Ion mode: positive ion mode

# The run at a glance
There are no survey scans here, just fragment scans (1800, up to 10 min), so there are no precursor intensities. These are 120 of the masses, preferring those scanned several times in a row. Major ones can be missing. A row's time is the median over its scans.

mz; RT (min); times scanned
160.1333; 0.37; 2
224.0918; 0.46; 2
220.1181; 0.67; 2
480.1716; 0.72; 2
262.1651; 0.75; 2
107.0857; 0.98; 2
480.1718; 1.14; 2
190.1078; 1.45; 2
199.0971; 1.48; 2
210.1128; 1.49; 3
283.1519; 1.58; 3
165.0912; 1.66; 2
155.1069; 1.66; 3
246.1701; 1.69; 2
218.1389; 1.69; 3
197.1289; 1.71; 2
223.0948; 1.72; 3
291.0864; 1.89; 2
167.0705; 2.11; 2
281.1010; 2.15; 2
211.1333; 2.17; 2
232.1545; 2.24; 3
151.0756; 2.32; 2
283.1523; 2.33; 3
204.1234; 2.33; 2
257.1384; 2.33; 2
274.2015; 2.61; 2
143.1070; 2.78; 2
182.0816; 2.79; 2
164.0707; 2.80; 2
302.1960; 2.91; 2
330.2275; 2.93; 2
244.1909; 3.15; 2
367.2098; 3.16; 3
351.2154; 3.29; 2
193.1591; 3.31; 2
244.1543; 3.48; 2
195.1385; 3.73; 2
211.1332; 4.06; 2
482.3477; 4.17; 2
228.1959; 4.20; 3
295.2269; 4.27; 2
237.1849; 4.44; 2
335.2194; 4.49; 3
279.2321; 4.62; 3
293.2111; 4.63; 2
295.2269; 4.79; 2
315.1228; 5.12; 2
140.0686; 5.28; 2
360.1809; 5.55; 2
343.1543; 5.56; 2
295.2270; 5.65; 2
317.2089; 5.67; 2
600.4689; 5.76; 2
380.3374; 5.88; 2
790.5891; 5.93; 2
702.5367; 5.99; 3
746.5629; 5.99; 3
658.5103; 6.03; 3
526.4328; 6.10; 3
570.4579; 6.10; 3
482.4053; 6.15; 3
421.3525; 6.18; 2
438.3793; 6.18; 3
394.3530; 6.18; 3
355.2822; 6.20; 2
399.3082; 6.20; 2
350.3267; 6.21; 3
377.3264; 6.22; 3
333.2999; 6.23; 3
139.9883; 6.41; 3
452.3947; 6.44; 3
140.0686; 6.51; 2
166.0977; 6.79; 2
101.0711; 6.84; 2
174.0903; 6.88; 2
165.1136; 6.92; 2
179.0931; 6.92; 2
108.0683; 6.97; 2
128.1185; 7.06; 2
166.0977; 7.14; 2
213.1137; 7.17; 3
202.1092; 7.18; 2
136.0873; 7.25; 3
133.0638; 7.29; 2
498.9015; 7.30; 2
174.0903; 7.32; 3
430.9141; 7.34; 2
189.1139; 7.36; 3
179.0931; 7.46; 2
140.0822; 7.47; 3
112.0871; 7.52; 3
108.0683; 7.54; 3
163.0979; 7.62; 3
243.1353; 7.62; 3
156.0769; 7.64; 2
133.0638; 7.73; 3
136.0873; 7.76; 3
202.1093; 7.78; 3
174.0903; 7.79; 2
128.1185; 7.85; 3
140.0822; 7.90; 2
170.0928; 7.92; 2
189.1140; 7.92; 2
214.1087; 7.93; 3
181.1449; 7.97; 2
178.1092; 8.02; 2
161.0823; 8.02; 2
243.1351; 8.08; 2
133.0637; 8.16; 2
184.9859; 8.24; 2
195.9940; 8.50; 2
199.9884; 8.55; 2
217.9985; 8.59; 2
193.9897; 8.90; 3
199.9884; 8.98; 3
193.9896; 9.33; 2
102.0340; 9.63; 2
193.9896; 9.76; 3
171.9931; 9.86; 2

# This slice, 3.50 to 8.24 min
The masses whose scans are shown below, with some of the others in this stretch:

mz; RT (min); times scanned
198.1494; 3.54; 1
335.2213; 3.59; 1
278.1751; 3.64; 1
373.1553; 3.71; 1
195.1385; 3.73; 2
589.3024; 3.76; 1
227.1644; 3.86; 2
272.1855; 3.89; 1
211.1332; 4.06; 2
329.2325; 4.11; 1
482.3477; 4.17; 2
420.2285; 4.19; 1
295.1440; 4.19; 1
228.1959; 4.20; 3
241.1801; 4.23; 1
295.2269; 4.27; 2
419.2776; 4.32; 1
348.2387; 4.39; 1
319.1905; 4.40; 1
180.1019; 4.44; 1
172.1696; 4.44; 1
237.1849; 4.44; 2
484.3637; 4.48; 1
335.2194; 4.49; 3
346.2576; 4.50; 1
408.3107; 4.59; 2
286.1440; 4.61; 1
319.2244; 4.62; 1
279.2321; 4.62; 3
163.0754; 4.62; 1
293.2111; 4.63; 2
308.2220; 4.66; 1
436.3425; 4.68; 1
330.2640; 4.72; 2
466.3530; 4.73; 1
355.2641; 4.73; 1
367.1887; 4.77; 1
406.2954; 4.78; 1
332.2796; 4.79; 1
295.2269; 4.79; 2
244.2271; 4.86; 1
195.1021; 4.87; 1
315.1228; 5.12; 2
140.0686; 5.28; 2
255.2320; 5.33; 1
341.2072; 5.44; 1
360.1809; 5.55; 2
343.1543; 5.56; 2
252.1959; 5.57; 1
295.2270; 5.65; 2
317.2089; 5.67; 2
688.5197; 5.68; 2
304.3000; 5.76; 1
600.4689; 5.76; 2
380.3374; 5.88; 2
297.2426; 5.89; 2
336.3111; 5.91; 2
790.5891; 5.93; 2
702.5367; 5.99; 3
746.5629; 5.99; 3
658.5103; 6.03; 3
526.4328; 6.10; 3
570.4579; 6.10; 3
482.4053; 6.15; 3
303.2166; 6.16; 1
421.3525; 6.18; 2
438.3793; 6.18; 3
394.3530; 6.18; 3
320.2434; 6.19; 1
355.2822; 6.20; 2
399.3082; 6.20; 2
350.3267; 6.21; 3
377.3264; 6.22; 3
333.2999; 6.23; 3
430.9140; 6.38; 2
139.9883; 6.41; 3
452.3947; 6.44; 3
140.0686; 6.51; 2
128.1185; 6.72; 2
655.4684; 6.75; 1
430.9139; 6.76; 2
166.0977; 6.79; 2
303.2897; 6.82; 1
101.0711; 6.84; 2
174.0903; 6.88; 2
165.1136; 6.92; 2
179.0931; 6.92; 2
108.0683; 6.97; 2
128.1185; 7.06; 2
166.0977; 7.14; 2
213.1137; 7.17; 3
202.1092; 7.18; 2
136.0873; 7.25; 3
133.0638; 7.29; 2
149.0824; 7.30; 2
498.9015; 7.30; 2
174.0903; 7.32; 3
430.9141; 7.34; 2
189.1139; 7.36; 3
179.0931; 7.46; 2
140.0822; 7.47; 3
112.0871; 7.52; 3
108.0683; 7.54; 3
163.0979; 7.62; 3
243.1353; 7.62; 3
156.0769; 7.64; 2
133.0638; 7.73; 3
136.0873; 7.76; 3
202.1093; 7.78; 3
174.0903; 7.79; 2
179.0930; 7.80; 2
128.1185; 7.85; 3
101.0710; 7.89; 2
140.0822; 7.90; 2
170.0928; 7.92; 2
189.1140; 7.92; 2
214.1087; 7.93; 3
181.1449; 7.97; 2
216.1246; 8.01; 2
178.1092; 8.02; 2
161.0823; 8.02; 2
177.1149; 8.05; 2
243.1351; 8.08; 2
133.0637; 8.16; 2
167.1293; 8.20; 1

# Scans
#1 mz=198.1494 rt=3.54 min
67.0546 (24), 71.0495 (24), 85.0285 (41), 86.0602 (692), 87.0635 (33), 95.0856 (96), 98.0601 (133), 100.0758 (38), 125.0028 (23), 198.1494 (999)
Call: Composition C11H20NO2+; not identified further. (p = 0.99).
Fragment ions: 85.0285 C4H5O2+ | 86.0602 C4H8NO+ | 95.0856 C7H11+ | 98.0601 C5H8NO+ | 100.0758 C5H10NO+ | 198.1494 precursor

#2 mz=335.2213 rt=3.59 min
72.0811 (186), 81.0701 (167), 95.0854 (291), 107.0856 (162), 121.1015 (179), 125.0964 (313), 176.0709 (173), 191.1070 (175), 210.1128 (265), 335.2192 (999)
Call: By mass alone: 125.0964 C8H13O+, 121.1015 C9H13+, 107.0856 C8H11+, 95.0854 C7H11+, 81.0701 C6H9+, 72.0811 C4H10N+. No confident formula. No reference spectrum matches.

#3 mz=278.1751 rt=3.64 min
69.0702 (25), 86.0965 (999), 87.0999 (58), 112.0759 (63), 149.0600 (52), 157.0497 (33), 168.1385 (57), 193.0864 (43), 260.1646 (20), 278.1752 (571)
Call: Composition C16H24NO3+; not identified further. (p = 1.00).
Fragment ions: 86.0965 C5H12N+ | 112.0759 C6H10NO+ | 149.0600 C9H9O2+ | 168.1385 C10H18NO+ | 193.0864 C11H13O3+ | 278.1752 precursor

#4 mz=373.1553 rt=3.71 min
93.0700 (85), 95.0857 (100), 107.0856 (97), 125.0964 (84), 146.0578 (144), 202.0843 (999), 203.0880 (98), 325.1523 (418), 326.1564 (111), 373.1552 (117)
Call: Neutral losses: CH4S to 325.1523. By mass alone: 125.0964 C8H13O+, 107.0856 C8H11+, 95.0857 C7H11+, 93.0700 C7H9+. No confident formula. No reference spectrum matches.

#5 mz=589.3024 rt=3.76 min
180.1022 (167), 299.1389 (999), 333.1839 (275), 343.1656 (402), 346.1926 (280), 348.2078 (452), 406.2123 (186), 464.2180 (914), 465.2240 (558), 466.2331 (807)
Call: C33H41N4O6+; most likely C33H40N4O6 as [M+H]+. No structure assigned. (p = 0.96).
Fragment ions: 180.1022 C10H14NO2+ | 299.1389 C17H19N2O3+ | 333.1839 C21H23N3O+• | 343.1656 C19H23N2O4+ | 346.1926 C22H24N3O+ | 348.2078 C22H26N3O+ | 406.2123 C24H28N3O3+ | 464.2180 C26H30N3O5+ | 466.2331 C26H32N3O5+

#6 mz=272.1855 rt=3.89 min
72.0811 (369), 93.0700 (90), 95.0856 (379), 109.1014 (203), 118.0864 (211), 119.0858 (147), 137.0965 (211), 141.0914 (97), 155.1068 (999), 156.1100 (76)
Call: C14H26NO4+; most likely C14H25NO4 as [M+H]+. No structure assigned. (p = 0.94). Likely class: Carboxylic acids and derivatives.
Fragment ions: 72.0811 C4H10N+ | 93.0700 C7H9+ | 95.0856 C7H11+ | 109.1014 C8H13+ | 118.0864 C5H12NO2+ | 119.0858 C9H11+ | 137.0965 C9H13O+ | 141.0914 C8H13O2+ | 155.1068 C9H15O2+

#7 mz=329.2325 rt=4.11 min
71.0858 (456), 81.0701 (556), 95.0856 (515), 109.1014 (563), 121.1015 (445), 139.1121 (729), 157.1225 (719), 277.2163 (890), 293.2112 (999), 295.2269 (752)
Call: C18H33O5+; most likely C18H32O5 as [M+H]+. No structure assigned. (p = 0.77).
Fragment ions: 71.0858 C5H11+ | 81.0701 C6H9+ | 95.0856 C7H11+ | 109.1014 C8H13+ | 121.1015 C9H13+ | 139.1121 C9H15O+ | 157.1225 C9H17O2+ | 293.2112 C18H29O3+

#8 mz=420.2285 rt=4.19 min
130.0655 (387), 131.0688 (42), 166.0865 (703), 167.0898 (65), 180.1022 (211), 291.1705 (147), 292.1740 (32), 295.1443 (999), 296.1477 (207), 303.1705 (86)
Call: Ion formula probably C25H30N3O3+. (p = 0.61).
Fragment ions: 130.0655 C9H8N+ | 166.0865 C9H12NO2+ | 180.1022 C10H14NO2+ | 291.1705 C16H23N2O3+ | 295.1443 C18H19N2O2+ | 303.1705 C17H23N2O3+

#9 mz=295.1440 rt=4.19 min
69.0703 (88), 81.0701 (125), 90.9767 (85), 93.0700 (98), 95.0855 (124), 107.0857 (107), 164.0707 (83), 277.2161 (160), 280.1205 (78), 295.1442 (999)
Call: By mass alone: 107.0857 C8H11+, 95.0855 C7H11+, 93.0700 C7H9+, 81.0701 C6H9+, 69.0703 C5H9+. No confident formula. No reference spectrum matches.

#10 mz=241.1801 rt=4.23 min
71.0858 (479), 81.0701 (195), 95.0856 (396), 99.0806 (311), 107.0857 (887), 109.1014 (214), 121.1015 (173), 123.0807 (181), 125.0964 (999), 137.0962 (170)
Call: Composition C14H25O3+; not identified further. (p = 1.00).
Fragment ions: 71.0858 C5H11+ | 81.0701 C6H9+ | 95.0856 C7H11+ | 99.0806 C6H11O+ | 107.0857 C8H11+ | 109.1014 C8H13+ | 121.1015 C9H13+ | 123.0807 C8H11O+ | 125.0964 C8H13O+ | 137.0962 C9H13O+

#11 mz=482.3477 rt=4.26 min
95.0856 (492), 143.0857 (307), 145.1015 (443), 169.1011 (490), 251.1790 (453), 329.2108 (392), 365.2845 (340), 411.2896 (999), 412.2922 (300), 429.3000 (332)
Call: C27H48NO6+; most likely C27H44O6 as [M+NH4]+. No structure assigned. (p = 0.91).
Structure candidates for C27H44O6 [M+NH4]+, most likely first: Ecdysone, CC(C(O)CCC(C)(C)O)C1CCC2(O)C3=CC(=O)C4CC(O)C(O)CC4(C)C3CCC12C: 0.15 | Ponasterone A, CC(C)CCC(O)C(C)(O)C1CCC2(O)C3=CC(=O)C4CC(O)C(O)CC4(C)C3CCC12C: 0.08 | CC(=CCCC(C)C1CCC2C3C(O)CC4CC(O)CC(O)C4(C)C3CC(O)C12C)C(=O)O: 0.03 | other: 0.74
Fragment ions: 95.0856 C7H11+ | 143.0857 C11H11+ | 145.1015 C11H13+ | 169.1011 C13H13+ | 251.1790 C19H23+ | 365.2845 C26H37O+ | 411.2896 C27H39O3+ | 429.3000 C27H41O4+

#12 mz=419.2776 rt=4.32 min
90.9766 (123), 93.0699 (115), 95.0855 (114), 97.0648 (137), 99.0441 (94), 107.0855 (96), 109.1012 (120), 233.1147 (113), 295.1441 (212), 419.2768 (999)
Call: By mass alone: 109.1012 C8H13+, 107.0855 C8H11+, 99.0441 C5H7O2+, 97.0648 C6H9O+, 95.0855 C7H11+, 93.0699 C7H9+. No confident formula. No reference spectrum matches.

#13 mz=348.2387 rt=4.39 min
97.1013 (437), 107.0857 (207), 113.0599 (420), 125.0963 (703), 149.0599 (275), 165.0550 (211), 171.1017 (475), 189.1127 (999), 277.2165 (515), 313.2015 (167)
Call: C17H34NO6+; most likely C17H30O6 as [M+NH4]+. No structure assigned. (p = 0.94).
Fragment ions: 97.1013 C7H13+ | 107.0857 C8H11+ | 113.0599 C6H9O2+ | 125.0963 C8H13O+ | 149.0599 C9H9O2+ | 165.0550 C9H9O3+ | 171.1017 C9H15O3+ | 189.1127 C9H17O4+ | 313.2015 C17H29O5+

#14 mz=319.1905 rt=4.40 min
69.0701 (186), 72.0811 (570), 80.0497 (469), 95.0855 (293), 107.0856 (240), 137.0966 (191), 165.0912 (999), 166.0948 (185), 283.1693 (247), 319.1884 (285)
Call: Composition C19H27O4+; not identified further. (p = 1.00).
Fragment ions: 69.0701 C5H9+ | 95.0855 C7H11+ | 107.0856 C8H11+ | 137.0966 C9H13O+ | 165.0912 C10H13O2+ | 283.1693 C19H23O2+ | 319.1884 precursor

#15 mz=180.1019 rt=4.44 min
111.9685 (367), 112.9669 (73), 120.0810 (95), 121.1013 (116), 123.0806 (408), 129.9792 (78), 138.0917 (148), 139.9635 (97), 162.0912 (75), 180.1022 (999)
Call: Composition C10H14NO2+; not identified further. (p = 1.00).
Fragment ions: 120.0810 C8H10N+ | 121.1013 C9H13+ | 123.0806 C8H11O+ | 138.0917 C8H12NO+ | 162.0912 C10H12NO+ | 180.1022 precursor

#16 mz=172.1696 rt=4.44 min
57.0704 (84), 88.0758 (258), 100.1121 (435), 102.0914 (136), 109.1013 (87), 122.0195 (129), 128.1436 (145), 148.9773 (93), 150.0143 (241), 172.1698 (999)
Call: C10H22NO+; most likely C10H21NO as [M+H]+. No structure assigned. (p = 0.95).
Structure candidates for C10H21NO [M+H]+, most likely first: N,N-Dimethyloctanamide, CCCCCCCC(=O)N(C)C: 0.08 | N-pentylpentanamide, CCCCCNC(=O)CCCC: 0.05 | Decanamide, CCCCCCCCCC(N)=O: 0.05 | other: 0.82
Fragment ions: 57.0704 C4H9+ | 88.0758 C4H10NO+ | 100.1121 C6H14N+ | 102.0914 C5H12NO+ | 109.1013 C8H13+ | 128.1436 C8H18N+ | 172.1698 precursor

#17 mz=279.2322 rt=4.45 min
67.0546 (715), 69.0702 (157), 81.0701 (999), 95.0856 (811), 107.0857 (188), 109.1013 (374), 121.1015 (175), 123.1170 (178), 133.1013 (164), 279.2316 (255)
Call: Composition C18H31O2+; not identified further. (p = 1.00).
Fragment ions: 67.0546 C5H7+ | 69.0702 C5H9+ | 81.0701 C6H9+ | 95.0856 C7H11+ | 107.0857 C8H11+ | 109.1013 C8H13+ | 121.1015 C9H13+ | 123.1170 C9H15+ | 133.1013 C10H13+ | 279.2316 precursor

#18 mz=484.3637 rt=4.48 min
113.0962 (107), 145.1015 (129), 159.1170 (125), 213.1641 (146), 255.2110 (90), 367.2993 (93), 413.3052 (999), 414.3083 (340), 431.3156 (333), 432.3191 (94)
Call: C27H50NO6+; most likely C27H46O6 as [M+NH4]+. No structure assigned. (p = 0.98).
Structure candidates for C27H46O6 [M+NH4]+, most likely first: CC(CCC(O)C(C)C(=O)O)C1CCC2C3C(O)CC4CC(O)CCC4(C)C3CC(O)C12C: 0.13 | CC(CCCC(C)(O)C(=O)O)C1CCC2C3C(O)CC4CC(O)CCC4(C)C3CC(O)C12C: 0.11 | CC(CCC(O)C(C)C(=O)O)C1C(O)CC2C3C(O)CC4CC(O)CCC4(C)C3CCC21C: 0.03 | other: 0.73
Fragment ions: 113.0962 C7H13O+ | 145.1015 C11H13+ | 159.1170 C12H15+ | 213.1641 C16H21+ | 255.2110 C19H27+ | 367.2993 C26H39O+ | 413.3052 C27H41O3+ | 431.3156 C27H43O4+

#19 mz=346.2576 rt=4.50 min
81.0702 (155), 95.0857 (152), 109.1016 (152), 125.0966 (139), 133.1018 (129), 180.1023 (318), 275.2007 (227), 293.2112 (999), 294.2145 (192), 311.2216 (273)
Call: Composition C18H36NO5+; not identified further. (p = 1.00).
Fragment ions: 81.0702 C6H9+ | 95.0857 C7H11+ | 109.1016 C8H13+ | 125.0966 C8H13O+ | 133.1018 C10H13+ | 180.1023 C10H14NO2+ | 275.2007 C18H27O2+ | 293.2112 C18H29O3+ | 311.2216 C18H31O4+

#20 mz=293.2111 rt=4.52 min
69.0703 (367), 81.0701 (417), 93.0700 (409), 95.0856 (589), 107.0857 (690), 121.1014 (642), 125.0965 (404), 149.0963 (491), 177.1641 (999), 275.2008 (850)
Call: Composition C18H29O3+; not identified further. (p = 1.00).
Fragment ions: 69.0703 C5H9+ | 81.0701 C6H9+ | 93.0700 C7H9+ | 95.0856 C7H11+ | 107.0857 C8H11+ | 121.1014 C9H13+ | 125.0965 C8H13O+ | 149.0963 C10H13O+ | 177.1641 C13H21+ | 275.2008 C18H27O2+

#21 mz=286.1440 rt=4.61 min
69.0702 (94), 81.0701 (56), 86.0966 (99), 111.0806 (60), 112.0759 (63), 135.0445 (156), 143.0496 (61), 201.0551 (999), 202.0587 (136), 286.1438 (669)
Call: Level 3: C17H19NO3 | [M+H]+ | Piperine or isomer | O=C(C=CC=Cc1ccc2c(c1)OCO2)N1CCCCC1.
Fragment ions: 69.0702 C5H9+ | 86.0966 C5H12N+ | 112.0759 C6H10NO+ | 135.0445 C8H7O2+ | 143.0496 C10H7O+ | 201.0551 C12H9O3+ | 286.1438 precursor

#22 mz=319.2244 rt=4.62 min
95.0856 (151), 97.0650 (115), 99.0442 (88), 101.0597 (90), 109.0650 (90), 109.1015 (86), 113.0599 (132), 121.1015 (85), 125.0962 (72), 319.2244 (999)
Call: Composition C18H32NaO3+; not identified further. This ion alone may not settle the call. (p = 0.98).
Fragment ions: 95.0856 C7H11+ | 97.0650 C6H9O+ | 99.0442 C5H7O2+ | 101.0597 C5H9O2+ | 109.0650 C7H9O+ | 109.1015 C8H13+ | 113.0599 C6H9O2+ | 121.1015 C9H13+ | 125.0962 C8H13O+ | 319.2244 precursor

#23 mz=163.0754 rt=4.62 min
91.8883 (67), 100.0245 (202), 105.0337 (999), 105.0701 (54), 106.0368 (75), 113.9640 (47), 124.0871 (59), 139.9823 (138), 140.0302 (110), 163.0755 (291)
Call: Composition C10H11O2+; not identified further. (p = 0.94).
Structure candidates, most likely first: 3-hydroxypropyl benzoate, O=C(OCCCO)c1ccccc1 as [M+H-H2O]+: 0.05 | Benzoylacetone, CC(=O)CC(=O)c1ccccc1 as [M+H]+: 0.05 | Allyl benzoate, C=CCOC(=O)c1ccccc1 as [M+H]+: 0.04 | other: 0.86
Fragment ions: 105.0337 C7H5O+ | 105.0701 C8H9+ | 163.0755 precursor

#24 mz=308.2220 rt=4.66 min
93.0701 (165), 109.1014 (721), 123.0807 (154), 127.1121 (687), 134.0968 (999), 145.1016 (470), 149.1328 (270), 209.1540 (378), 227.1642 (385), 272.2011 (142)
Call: Composition C18H30NO3+; not identified further. (p = 0.99).
Fragment ions: 93.0701 C7H9+ | 109.1014 C8H13+ | 123.0807 C8H11O+ | 127.1121 C8H15O+ | 134.0968 C9H12N+ | 145.1016 C11H13+ | 149.1328 C11H17+ | 209.1540 C13H21O2+ | 227.1642 C13H23O3+ | 272.2011 C18H26NO+

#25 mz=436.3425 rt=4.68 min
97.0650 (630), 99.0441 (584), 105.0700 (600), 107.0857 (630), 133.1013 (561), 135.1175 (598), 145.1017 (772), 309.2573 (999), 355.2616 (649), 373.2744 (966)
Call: Composition C26H46NO4+; not identified further. (p = 0.90).
Fragment ions: 97.0650 C6H9O+ | 99.0441 C5H7O2+ | 105.0700 C8H9+ | 107.0857 C8H11+ | 133.1013 C10H13+ | 135.1175 C10H15+ | 145.1017 C11H13+ | 309.2573 C23H33+ | 373.2744 C24H37O3+

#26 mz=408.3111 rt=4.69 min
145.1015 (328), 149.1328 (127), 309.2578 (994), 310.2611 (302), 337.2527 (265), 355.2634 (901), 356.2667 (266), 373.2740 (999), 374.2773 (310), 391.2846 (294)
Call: [M+NH4]+ of C24H38O4. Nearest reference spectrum 12-Ketolithocholic acid, CC(CCC(=O)O)C1CCC2C3CCC4CC(O)CCC4(C)C3CC(=O)C12C; the fit is partial, so an isomer is as likely.
Fragment ions: 309.2578 C23H33+ | 337.2527 C24H33O+ | 355.2634 C24H35O2+ | 373.2740 C24H37O3+ | 391.2846 C24H39O4+

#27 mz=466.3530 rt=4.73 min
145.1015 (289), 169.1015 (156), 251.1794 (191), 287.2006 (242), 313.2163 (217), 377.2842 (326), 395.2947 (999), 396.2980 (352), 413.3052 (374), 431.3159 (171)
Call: C27H48NO5+; most likely C27H44O5 as [M+NH4]+. No structure assigned. (p = 0.98).
Structure candidates for C27H44O5 [M+NH4]+, most likely first: 3alpha,12alpha-Dihydroxy-7-oxo-5beta-cholestan-26-oic acid, CC(CCCC(C)C1CCC2C3C(=O)CC4CC(O)CCC4(C)C3CC(O)C12C)C(=O)O: 0.15 | CC1(C)CCC(C(C)(O)C2CCC3(O)C4=CCC5CC(O)C(O)CC5(C)C4CCC23C)O1: 0.04 | other: 0.81
Fragment ions: 145.1015 C11H13+ | 169.1015 C13H13+ | 251.1794 C19H23+ | 377.2842 C27H37O+ | 395.2947 C27H39O2+ | 413.3052 C27H41O3+ | 431.3159 C27H43O4+

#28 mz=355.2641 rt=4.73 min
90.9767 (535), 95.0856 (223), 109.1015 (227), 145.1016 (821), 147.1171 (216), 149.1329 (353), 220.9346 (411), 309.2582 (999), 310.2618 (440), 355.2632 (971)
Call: Composition C24H35O2+; not identified further. (p = 1.00).
Structure candidates, most likely first: 12-Ketolithocholic acid, CC(CCC(=O)O)C1CCC2C3CCC4CC(O)CCC4(C)C3CC(=O)C12C as [M+H-2H2O]+: 0.16 | CC(C=CC(=O)O)C1CCC2C3CCC4CCCCC4(C)C3CC(=O)C12C as [M+H-H2O]+: 0.05 | other: 0.79
Fragment ions: 95.0856 C7H11+ | 109.1015 C8H13+ | 145.1016 C11H13+ | 147.1171 C11H15+ | 149.1329 C11H17+ | 309.2582 C23H33+ | 355.2632 precursor

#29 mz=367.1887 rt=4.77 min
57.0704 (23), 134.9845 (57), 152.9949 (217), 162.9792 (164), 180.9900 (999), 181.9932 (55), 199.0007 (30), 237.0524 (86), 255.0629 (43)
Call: C16H32O7P+; most likely C16H31O7P as [M+H]+. No structure assigned. (p = 0.94).
Structure candidates for C16H31O7P [M+H]+, most likely first: CCCCOC(=O)CC(C(=O)O)P(=O)(OCCCC)OCCCC (in silico): 0.07 | CCCCOC(=O)CC(C(=O)OCCCC)P(=O)(OCC)OCC (in silico): 0.05 | other: 0.88
Fragment ions: 134.9845 C3H4O4P+ | 152.9949 C3H6O5P+ | 162.9792 C4H4O5P+ | 180.9900 C4H6O6P+ | 237.0524 C8H14O6P+ | 255.0629 C8H16O7P+

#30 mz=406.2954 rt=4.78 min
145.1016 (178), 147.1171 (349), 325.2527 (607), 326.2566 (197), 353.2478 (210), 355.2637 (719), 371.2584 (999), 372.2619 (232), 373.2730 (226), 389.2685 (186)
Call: Composition C24H40NO4+; not identified further. (p = 0.95).
Fragment ions: 145.1016 C11H13+ | 147.1171 C11H15+ | 325.2527 C23H33O+ | 353.2478 C24H33O2+ | 371.2584 C24H35O3+ | 389.2685 C24H37O4+

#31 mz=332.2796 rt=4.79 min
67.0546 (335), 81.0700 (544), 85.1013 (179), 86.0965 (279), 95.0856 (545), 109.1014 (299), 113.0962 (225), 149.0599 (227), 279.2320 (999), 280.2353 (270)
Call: Composition C18H38NO4+; not identified further. (p = 1.00).
Fragment ions: 67.0546 C5H7+ | 81.0700 C6H9+ | 85.1013 C6H13+ | 95.0856 C7H11+ | 109.1014 C8H13+ | 113.0962 C7H13O+ | 279.2320 C18H31O2+

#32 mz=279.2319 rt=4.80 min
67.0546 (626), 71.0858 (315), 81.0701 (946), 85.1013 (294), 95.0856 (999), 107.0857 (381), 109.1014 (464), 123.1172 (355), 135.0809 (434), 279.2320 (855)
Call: Composition C18H31O2+; not identified further. (p = 1.00).
Fragment ions: 67.0546 C5H7+ | 71.0858 C5H11+ | 81.0701 C6H9+ | 85.1013 C6H13+ | 95.0856 C7H11+ | 107.0857 C8H11+ | 109.1014 C8H13+ | 123.1172 C9H15+ | 135.0809 C9H11O+ | 279.2320 precursor

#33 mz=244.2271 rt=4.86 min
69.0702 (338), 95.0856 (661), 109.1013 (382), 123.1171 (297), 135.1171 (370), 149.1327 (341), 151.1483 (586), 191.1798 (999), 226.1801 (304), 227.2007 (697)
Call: Composition C14H30NO2+; not identified further. (p = 1.00).
Fragment ions: 69.0702 C5H9+ | 95.0856 C7H11+ | 109.1013 C8H13+ | 123.1171 C9H15+ | 149.1327 C11H17+ | 151.1483 C11H19+ | 191.1798 C14H23+ | 227.2007 C14H27O2+

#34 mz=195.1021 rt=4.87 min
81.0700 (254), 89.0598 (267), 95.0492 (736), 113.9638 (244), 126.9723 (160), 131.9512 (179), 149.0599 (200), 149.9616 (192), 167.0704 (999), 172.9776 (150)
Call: Composition C11H15O3+; not identified further. (p = 0.95).
Fragment ions: 81.0700 C6H9+ | 95.0492 C6H7O+ | 149.0599 C9H9O2+ | 167.0704 C9H11O3+

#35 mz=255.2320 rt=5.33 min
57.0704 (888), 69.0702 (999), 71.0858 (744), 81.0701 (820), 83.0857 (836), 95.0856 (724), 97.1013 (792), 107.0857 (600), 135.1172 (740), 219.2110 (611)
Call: Composition C16H31O2+; not identified further. (p = 1.00).
Fragment ions: 57.0704 C4H9+ | 69.0702 C5H9+ | 71.0858 C5H11+ | 81.0701 C6H9+ | 83.0857 C6H11+ | 95.0856 C7H11+ | 97.1013 C7H13+ | 107.0857 C8H11+ | 135.1172 C10H15+ | 219.2110 C16H27+

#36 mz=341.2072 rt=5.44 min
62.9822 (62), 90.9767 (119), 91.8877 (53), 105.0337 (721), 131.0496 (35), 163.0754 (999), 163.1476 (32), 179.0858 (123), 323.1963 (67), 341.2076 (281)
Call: C17H29N2O5+ fits the precursor's mass; [M+H]+ of C17H28N2O5. Structure not assigned.
Fragment ions: 105.0337 C7H5O+ | 163.0754 C10H11O2+ | 179.0858 C14H11+ | 323.1963 C17H27N2O4+ | 341.2076 precursor

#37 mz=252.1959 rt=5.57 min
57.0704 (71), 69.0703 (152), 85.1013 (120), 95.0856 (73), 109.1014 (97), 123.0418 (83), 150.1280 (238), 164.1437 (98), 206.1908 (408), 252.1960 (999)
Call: Composition C15H26NO2+; not identified further. (p = 1.00).
Fragment ions: 57.0704 C4H9+ | 69.0703 C5H9+ | 85.1013 C6H13+ | 95.0856 C7H11+ | 109.1014 C8H13+ | 150.1280 C10H16N+ | 164.1437 C11H18N+ | 206.1908 C14H24N+ | 252.1960 precursor

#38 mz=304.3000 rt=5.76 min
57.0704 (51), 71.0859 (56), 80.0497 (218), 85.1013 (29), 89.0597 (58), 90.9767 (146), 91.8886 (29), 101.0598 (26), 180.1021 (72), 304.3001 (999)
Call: Cetylpyridinium, CCCCCCCCCCCCCCCC[n+]1ccccc1 or a close isomer (C21H38N, [M]+). (p = 0.91).
Fragment ions: 57.0704 C4H9+ | 71.0859 C5H11+ | 80.0497 C5H6N+ | 85.1013 C6H13+ | 304.3001 precursor

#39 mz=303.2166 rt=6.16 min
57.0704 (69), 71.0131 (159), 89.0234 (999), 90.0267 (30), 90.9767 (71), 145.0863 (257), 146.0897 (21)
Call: Tentatively dibutyl 2-butoxybutanedioate, CCCCOC(=O)CC(OCCCC)C(=O)OCCCC (C16H30O5, [M+H]+). (p = 0.60).
Structure candidates for C16H30O5 [M+H]+, most likely first: dibutyl 2-butoxybutanedioate, CCCCOC(=O)CC(OCCCC)C(=O)OCCCC: 0.60 | bis(2-methylpropyl) 2-(2-methylpropoxy)butanedioate, CC(C)COC(=O)CC(OCC(C)C)C(=O)OCC(C)C: 0.09 | other: 0.31
Fragment ions: 57.0704 C4H9+ | 71.0131 C3H3O2+ | 89.0234 C3H5O3+ | 145.0863 C7H13O3+

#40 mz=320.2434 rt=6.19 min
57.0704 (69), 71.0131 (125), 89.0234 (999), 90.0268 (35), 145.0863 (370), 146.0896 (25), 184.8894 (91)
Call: Elutes with scan 39, and together they fit one molecule, C16H30O5, as [M+H]+ there and [M+NH4]+ here. That would make the ion C16H34NO5+.
Fragment ions: 57.0704 C4H9+ | 71.0131 C3H3O2+ | 89.0234 C3H5O3+ | 145.0863 C7H13O3+

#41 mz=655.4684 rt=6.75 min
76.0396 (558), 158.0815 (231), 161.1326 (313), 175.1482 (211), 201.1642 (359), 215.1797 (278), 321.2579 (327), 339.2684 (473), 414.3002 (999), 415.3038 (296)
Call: C39H63N2O6+; most likely C39H59NO6 as [M+NH4]+. No structure assigned. (p = 0.79). Likely class: Steroids and steroid derivatives.
Structure candidates for C39H59NO6 [M+NH4]+, most likely first: CC(C)Cc1ccc(C(C)C(=O)OC2CCC3(C)C(C2)CC(O)C2C3CCC3(C)C(C(C)CCC(=O)NCC(=O)O)CCC23)cc1 (in silico): 0.10 | CC(C)Cc1ccc(C(C)C(=O)OC2CC3CC(O)CCC3(C)C3CCC4(C)C(C(C)CCC(=O)NCC(=O)O)CCC4C23)cc1 (in silico): 0.04 | other: 0.86
Fragment ions: 76.0396 C2H6NO2+ | 158.0815 C7H12NO3+ | 161.1326 C12H17+ | 175.1482 C13H19+ | 201.1642 C15H21+ | 215.1797 C16H23+ | 321.2579 C24H33+ | 339.2684 C24H35O+ | 414.3002 C26H40NO3+

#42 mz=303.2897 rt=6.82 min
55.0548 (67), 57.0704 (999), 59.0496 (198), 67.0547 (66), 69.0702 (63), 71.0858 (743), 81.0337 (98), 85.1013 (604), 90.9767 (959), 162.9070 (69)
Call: C18H39O3+; most likely C18H38O3 as [M+H]+. No structure assigned. (p = 0.92).
Fragment ions: 55.0548 C4H7+ | 57.0704 C4H9+ | 59.0496 C3H7O+ | 67.0547 C5H7+ | 69.0702 C5H9+ | 71.0858 C5H11+ | 85.1013 C6H13+

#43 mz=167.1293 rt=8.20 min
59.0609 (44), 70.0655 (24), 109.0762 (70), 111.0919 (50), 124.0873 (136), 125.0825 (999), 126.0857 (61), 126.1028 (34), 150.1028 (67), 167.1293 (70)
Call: Composition C8H15N4+; not identified further. (p = 1.00).
Fragment ions: 59.0609 C2H7N2+ | 109.0762 C6H9N2+ | 111.0919 C6H11N2+ | 124.0873 C6H10N3+ | 125.0825 C5H9N4+ | 150.1028 C8H12N3+ | 167.1293 precursor

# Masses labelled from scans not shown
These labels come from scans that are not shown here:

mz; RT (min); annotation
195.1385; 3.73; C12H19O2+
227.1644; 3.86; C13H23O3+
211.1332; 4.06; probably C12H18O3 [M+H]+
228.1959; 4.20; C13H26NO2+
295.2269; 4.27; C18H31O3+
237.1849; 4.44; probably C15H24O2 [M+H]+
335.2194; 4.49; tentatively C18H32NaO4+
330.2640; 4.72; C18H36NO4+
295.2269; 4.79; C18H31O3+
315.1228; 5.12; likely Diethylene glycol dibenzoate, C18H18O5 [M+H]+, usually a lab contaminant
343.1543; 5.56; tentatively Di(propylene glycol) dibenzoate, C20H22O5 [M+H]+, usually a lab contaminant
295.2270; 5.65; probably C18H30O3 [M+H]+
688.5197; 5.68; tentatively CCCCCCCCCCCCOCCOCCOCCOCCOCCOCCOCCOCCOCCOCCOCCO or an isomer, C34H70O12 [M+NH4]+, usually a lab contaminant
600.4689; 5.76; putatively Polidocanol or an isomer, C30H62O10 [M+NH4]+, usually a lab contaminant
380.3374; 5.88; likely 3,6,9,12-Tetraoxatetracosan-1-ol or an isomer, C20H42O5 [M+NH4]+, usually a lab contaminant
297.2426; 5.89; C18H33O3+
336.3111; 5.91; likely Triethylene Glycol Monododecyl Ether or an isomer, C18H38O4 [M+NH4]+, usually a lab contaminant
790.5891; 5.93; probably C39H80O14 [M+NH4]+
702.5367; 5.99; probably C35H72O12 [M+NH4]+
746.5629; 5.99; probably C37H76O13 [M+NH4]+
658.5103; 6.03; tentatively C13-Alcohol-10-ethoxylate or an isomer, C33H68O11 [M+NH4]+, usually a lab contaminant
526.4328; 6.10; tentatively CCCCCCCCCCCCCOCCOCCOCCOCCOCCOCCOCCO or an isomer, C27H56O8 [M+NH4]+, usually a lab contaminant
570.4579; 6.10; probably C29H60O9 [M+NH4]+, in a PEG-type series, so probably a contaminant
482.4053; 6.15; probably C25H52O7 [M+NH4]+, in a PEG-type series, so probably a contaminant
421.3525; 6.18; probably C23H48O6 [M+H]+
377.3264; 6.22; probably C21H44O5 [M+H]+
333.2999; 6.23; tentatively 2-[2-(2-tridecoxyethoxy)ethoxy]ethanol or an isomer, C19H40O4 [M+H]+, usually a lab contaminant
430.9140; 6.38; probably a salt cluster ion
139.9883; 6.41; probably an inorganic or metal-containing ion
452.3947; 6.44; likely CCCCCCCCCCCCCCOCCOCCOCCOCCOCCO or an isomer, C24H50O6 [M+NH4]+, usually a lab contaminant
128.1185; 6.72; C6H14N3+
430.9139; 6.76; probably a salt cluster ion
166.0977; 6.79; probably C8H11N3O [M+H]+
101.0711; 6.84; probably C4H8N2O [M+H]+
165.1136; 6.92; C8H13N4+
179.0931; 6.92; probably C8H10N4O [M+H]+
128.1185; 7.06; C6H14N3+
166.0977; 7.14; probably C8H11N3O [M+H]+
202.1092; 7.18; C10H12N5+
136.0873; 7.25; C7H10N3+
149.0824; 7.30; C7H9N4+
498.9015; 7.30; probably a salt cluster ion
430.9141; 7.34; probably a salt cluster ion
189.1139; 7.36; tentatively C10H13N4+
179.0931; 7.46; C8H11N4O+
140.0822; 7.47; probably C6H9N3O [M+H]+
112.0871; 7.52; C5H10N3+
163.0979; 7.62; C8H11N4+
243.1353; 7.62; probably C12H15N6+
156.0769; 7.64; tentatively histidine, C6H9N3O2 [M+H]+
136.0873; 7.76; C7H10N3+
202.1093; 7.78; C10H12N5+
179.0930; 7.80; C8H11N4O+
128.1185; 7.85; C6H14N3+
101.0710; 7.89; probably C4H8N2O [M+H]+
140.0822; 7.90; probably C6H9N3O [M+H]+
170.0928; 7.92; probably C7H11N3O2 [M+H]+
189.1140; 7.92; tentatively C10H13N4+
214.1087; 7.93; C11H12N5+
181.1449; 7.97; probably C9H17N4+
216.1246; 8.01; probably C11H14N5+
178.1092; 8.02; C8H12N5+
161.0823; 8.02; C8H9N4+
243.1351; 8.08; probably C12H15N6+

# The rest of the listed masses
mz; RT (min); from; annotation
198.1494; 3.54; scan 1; C11H20NO2+
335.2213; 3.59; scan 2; unknown
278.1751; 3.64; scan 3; C16H24NO3+
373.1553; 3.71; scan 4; unknown
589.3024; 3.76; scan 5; probably C33H40N4O6 [M+H]+
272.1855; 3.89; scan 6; probably C14H25NO4 [M+H]+
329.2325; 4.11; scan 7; probably C18H32O5 [M+H]+
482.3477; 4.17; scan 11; probably C27H44O6 [M+NH4]+
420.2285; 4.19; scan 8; tentatively C25H30N3O3+
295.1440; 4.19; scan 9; unknown
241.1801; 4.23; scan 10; C14H25O3+
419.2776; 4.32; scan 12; unknown
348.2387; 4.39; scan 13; probably C17H30O6 [M+NH4]+
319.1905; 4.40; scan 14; C19H27O4+
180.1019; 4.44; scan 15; C10H14NO2+
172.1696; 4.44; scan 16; probably C10H21NO [M+H]+
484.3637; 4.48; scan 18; probably C27H46O6 [M+NH4]+
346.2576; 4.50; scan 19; C18H36NO5+
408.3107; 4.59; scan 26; tentatively 12-Ketolithocholic acid or an isomer, C24H38O4 [M+NH4]+
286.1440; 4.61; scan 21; tentatively Piperine or an isomer, C17H19NO3 [M+H]+
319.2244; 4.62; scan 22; probably C18H32NaO3+
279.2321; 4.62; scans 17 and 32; C18H31O2+
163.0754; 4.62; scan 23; C10H11O2+
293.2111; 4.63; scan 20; C18H29O3+
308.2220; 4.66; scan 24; C18H30NO3+
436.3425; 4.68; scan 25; C26H46NO4+
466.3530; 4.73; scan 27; probably C27H44O5 [M+NH4]+
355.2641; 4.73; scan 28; C24H35O2+
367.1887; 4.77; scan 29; probably C16H31O7P [M+H]+
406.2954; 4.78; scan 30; C24H40NO4+
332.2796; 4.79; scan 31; C18H38NO4+
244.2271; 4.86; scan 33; C14H30NO2+
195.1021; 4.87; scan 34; C11H15O3+
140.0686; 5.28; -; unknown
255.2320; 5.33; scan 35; C16H31O2+
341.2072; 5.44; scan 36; probably C17H28N2O5 [M+H]+
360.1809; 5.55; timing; probably [M+NH4]+ of the molecule that gives 343.1543 (tentatively Di(propylene glycol) dibenzoate), usually a lab contaminant
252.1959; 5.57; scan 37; C15H26NO2+
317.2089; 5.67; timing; probably [M+Na]+ of the molecule that gives 295.2270 (C18H30O3)
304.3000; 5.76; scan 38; Cetylpyridinium or an isomer, C21H38N [M]+, usually a lab contaminant
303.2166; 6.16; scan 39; tentatively dibutyl 2-butoxybutanedioate, C16H30O5 [M+H]+, usually a lab contaminant
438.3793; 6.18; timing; probably [M+NH4]+ of the molecule that gives 421.3525 (C23H48O6)
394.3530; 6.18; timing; probably [M+NH4]+ of the molecule that gives 377.3264 (C21H44O5)
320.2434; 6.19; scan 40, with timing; probably [M+NH4]+ of the molecule that gives 303.2166 (tentatively dibutyl 2-butoxybutanedioate), usually a lab contaminant
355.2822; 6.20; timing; probably [M+Na]+ of the molecule that gives 333.2999 (tentatively 2-[2-(2-tridecoxyethoxy)ethoxy]ethanol or an isomer), usually a lab contaminant
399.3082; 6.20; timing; probably [M+Na]+ of the molecule that gives 377.3264 (C21H44O5)
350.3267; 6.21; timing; probably [M+NH4]+ of the molecule that gives 333.2999 (tentatively 2-[2-(2-tridecoxyethoxy)ethoxy]ethanol or an isomer), usually a lab contaminant
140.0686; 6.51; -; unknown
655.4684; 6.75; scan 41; probably C39H59NO6 [M+NH4]+
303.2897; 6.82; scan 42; probably C18H38O3 [M+H]+
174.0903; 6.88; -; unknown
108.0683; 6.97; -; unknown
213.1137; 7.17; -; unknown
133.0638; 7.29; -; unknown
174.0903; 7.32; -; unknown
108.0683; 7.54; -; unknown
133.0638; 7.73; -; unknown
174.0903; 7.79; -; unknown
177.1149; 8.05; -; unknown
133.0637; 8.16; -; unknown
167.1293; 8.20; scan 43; C8H15N4+

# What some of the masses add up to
- At 5.56 min, 2 masses probably come from one molecule, tentatively Di(propylene glycol) dibenzoate (C20H22O5), usually a lab contaminant: 343.1543 [M+H]+ and 360.1809 [M+NH4]+.
- At 5.65 min, 2 masses probably come from one molecule, C18H30O3: 295.2270 [M+H]+ and 317.2089 [M+Na]+.
- At 6.16 min, 2 masses probably come from one molecule, tentatively dibutyl 2-butoxybutanedioate (C16H30O5), usually a lab contaminant: 303.2166 [M+H]+ and 320.2434 [M+NH4]+.
- At 6.18 min, 2 masses probably come from one molecule, C23H48O6: 421.3525 [M+H]+ and 438.3793 [M+NH4]+.
- At 6.22 min, 3 masses probably come from one molecule, C21H44O5: 377.3264 [M+H]+, 399.3082 [M+Na]+ and 394.3530 [M+NH4]+.
- At 6.23 min, 3 masses probably come from one molecule, tentatively 2-[2-(2-tridecoxyethoxy)ethoxy]ethanol or an isomer (C19H40O4), usually a lab contaminant: 333.2999 [M+H]+, 355.2822 [M+Na]+ and 350.3267 [M+NH4]+.